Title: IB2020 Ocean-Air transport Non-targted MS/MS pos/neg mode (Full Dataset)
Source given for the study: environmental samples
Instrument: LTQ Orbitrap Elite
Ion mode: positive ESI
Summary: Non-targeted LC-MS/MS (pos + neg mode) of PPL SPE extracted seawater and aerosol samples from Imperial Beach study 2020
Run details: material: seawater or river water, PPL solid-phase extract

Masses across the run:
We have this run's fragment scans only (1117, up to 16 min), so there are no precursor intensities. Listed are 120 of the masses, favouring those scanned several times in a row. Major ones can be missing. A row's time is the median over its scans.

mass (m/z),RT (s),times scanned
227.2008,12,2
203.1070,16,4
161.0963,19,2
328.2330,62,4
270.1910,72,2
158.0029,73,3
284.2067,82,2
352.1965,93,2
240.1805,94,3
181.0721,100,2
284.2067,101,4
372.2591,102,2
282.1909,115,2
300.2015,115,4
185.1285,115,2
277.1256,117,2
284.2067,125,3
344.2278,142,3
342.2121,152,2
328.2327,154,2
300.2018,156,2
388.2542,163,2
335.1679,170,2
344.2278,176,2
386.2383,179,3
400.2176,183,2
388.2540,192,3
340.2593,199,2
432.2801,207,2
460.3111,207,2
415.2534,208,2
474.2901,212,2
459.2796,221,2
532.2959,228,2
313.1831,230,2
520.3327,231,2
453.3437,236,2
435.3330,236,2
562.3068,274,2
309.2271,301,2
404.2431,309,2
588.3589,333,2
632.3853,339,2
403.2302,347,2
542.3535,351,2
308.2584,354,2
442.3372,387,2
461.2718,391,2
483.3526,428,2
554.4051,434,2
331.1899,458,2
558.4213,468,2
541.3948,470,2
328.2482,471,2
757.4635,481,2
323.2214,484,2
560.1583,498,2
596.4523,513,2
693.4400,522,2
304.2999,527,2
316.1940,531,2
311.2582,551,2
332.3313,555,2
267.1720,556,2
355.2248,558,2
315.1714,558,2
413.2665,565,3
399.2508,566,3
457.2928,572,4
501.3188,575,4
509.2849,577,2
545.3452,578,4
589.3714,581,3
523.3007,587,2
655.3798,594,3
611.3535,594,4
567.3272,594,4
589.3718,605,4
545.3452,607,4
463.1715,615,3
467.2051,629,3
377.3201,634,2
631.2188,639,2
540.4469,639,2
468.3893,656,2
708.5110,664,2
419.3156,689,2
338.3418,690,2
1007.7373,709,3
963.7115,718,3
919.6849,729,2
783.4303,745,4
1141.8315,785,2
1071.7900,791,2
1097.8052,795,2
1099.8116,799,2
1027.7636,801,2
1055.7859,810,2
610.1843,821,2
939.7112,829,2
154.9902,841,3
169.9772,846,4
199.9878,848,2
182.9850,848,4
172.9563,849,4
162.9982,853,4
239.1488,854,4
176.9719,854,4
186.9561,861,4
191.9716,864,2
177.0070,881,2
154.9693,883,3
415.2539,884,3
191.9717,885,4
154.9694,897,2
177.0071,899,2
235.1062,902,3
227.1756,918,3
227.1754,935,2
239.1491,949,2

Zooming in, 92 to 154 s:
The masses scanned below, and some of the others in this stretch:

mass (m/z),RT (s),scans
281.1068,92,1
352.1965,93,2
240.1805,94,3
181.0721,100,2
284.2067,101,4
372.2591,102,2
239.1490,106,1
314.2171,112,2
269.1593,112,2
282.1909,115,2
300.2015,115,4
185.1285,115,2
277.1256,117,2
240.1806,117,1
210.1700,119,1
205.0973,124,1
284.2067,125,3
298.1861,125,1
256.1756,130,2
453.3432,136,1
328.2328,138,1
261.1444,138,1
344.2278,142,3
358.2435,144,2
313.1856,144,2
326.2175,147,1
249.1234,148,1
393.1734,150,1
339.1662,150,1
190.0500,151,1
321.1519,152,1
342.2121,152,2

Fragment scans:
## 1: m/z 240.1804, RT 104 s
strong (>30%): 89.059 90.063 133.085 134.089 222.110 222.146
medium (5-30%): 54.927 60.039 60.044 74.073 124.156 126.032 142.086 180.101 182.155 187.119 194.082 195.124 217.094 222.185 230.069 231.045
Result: The ion is C10H26NO5+. This scan alone may not settle the call.

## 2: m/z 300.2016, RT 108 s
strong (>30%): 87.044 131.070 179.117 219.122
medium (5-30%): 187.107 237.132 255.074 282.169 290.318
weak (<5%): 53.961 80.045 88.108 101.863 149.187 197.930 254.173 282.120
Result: Best ion formula, uncertain: C12H30NO7+. Another ion of the same compound would help confirm this.

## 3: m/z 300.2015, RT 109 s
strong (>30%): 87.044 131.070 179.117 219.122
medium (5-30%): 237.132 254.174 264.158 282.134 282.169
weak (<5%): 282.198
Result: [M+NH4]+ of C12H26O7; best candidate, uncertain: Hexaethylene glycol, OCCOCCOCCOCCOCCOCCO.
Candidates for C12H26O7 [M+NH4]+, with the chance of each:
  Hexaethylene glycol, OCCOCCOCCOCCOCCOCCO, p=0.58
  other, p=0.42

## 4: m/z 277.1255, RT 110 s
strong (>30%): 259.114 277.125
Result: C10H22NaO7+; most likely C10H22O7 as [M+Na]+. No structure assigned. This scan alone may not settle the call.

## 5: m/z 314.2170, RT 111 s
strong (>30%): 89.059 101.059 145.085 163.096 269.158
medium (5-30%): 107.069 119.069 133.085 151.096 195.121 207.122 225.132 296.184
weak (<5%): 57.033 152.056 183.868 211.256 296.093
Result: Assigned ions: 269.158 C11H25O7+, 101.059 C5H9O2+. C13H32NO7+; most likely C13H28O7 as [M+NH4]+. No structure assigned.

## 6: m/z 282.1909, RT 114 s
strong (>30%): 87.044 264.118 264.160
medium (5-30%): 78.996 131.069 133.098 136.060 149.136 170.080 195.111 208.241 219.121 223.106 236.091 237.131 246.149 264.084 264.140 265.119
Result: Best ion formula, uncertain: C12H28NO6+. Another ion of the same compound would help confirm this.

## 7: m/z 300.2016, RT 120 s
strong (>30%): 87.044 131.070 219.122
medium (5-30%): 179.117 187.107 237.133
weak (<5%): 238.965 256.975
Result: Fragment formulas: 237.133 C10H21O6+, 219.122 C10H19O5+, 131.070 C6H11O3+, 87.044 C4H7O2+. [M+NH4]+ of C12H26O7; best candidate, uncertain: Hexaethylene glycol, OCCOCCOCCOCCOCCOCCO.
Candidates for C12H26O7 [M+NH4]+, with the chance of each:
  Hexaethylene glycol, OCCOCCOCCOCCOCCOCCO, p=0.60
  other, p=0.40

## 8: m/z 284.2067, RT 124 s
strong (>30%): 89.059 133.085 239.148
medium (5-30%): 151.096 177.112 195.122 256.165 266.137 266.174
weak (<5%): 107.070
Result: Peaks explained: 239.148 C10H23O6+, 133.085 C6H13O3+. C12H30NO6+; most likely C12H26O6 as [M+NH4]+. No structure assigned. Likely class: Organooxygen compounds.
Candidates for C12H26O6 [M+NH4]+, with the chance of each:
  3,6,9,12,15-Pentaoxaheptadecan-1-ol, CCOCCOCCOCCOCCOCCO, p=0.51
  other, p=0.49

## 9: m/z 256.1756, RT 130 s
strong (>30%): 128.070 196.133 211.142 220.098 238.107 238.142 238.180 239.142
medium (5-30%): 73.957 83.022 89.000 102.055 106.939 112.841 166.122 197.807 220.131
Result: Best ion formula, uncertain: C10H26NO6+. Another ion of the same compound would help confirm this.

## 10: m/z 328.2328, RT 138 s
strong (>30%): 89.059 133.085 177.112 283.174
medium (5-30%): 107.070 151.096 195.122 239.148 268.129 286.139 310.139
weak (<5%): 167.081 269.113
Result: Assigned ions: 283.174 C12H27O7+, 239.148 C10H23O6+, 195.122 C8H19O5+, 177.112 C8H17O4+, 133.085 C6H13O3+, 89.059 C4H9O2+. [M+NH4]+ of C14H30O7; best candidate, uncertain: CCOCCOCCOCCOCCOCCOCCO. Likely class: Organooxygen compounds.
Candidates for C14H30O7 [M+NH4]+, with the chance of each:
  CCOCCOCCOCCOCCOCCOCCO, p=0.61
  other, p=0.39

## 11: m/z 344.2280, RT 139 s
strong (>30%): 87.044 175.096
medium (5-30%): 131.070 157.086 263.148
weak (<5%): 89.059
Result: Fragment formulas: 263.148 C12H23O6+, 175.096 C8H15O4+, 157.086 C8H13O3+, 131.070 C6H11O3+, 89.059 C4H9O2+, 87.044 C4H7O2+. [M+NH4]+ of C14H30O8; best candidate, uncertain: heptaethylene glycol, OCCOCCOCCOCCOCCOCCOCCO.
Candidates for C14H30O8 [M+NH4]+, with the chance of each:
  heptaethylene glycol, OCCOCCOCCOCCOCCOCCOCCO, p=0.67
  other, p=0.33

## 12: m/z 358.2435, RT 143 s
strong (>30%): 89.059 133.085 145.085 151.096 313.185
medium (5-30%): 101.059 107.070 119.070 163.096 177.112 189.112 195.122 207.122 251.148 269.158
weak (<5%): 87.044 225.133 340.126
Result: Fragments: 313.185 C13H29O8+, 151.096 C6H15O4+, 133.085 C6H13O3+, 89.059 C4H9O2+. C15H36NO8+; most likely C15H32O8 as [M+NH4]+. No structure assigned.

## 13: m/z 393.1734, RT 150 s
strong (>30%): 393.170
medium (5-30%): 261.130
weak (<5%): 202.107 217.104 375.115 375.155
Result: Assigned ions: 261.130 C10H22NaO6+, 217.104 C8H18NaO5+. Best ion formula, uncertain: C15H30NaO10+.

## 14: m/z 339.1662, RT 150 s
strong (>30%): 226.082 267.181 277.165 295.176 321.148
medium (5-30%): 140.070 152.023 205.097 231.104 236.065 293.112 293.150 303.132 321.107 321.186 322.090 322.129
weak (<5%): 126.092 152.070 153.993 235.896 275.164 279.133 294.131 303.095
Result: Mass differences fit CO2 to 295.176. By mass alone: 140.070 C7H10NO2+.

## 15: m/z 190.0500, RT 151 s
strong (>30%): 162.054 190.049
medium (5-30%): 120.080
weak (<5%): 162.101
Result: [M+H]+ of C10H7NO3; best candidate, uncertain: Kynurenic acid, O=C(O)c1cc(=O)c2ccccc2[nH]1.
Candidates for C10H7NO3 [M+H]+, with the chance of each:
  Kynurenic acid, O=C(O)c1cc(=O)c2ccccc2[nH]1, p=0.61
  8-hydroxy-2-quinolinecarboxylic acid, O=C(O)c1ccc2cccc(O)c2n1, p=0.05
  other, p=0.34

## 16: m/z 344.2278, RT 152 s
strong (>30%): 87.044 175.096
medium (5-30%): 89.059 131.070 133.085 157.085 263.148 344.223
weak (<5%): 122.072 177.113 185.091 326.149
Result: Fragment formulas: 175.096 C8H15O4+, 87.044 C4H7O2+. [M+NH4]+ of C14H30O8; best candidate, uncertain: heptaethylene glycol, OCCOCCOCCOCCOCCOCCOCCO.
Candidates for C14H30O8 [M+NH4]+, with the chance of each:
  heptaethylene glycol, OCCOCCOCCOCCOCCOCCOCCO, p=0.65
  other, p=0.35

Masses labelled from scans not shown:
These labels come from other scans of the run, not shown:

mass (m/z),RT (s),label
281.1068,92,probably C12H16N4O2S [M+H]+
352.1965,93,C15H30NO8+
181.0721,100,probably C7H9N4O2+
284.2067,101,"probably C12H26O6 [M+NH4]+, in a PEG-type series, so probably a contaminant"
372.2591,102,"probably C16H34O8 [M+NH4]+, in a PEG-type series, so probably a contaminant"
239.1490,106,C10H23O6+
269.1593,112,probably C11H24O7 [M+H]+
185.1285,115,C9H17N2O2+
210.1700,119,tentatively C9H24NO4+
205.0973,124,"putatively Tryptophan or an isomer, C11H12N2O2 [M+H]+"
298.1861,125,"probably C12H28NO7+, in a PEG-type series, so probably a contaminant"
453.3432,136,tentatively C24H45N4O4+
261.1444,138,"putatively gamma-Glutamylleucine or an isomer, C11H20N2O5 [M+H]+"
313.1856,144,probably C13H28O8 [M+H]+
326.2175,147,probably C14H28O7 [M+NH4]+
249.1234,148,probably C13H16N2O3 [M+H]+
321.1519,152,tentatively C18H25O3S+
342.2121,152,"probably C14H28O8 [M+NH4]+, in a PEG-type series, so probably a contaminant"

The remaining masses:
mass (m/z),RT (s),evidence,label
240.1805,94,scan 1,"probably C10H26NO5+, in a PEG-type series, so probably a contaminant"
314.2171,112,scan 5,probably C13H28O7 [M+NH4]+
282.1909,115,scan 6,tentatively C12H28NO6+
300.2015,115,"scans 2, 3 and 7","tentatively Hexaethylene glycol, C12H26O7 [M+NH4]+, usually a lab contaminant"
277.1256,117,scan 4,probably C10H22O7 [M+Na]+
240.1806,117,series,"probably a PEG-type polymer or detergent, in a series 44.026 Da apart in neutral mass"
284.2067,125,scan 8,"probably C12H26O6 [M+NH4]+, in a PEG-type series, so probably a contaminant"
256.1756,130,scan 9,"tentatively C10H26NO6+, in a PEG-type series, so probably a contaminant"
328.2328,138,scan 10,"tentatively CCOCCOCCOCCOCCOCCOCCO, C14H30O7 [M+NH4]+, usually a lab contaminant"
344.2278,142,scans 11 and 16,"tentatively heptaethylene glycol, C14H30O8 [M+NH4]+, usually a lab contaminant"
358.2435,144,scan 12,probably C15H32O8 [M+NH4]+
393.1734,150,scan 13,tentatively C15H30NaO10+
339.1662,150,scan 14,unlabelled
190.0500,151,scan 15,"tentatively Kynurenic acid, C10H7NO3 [M+H]+"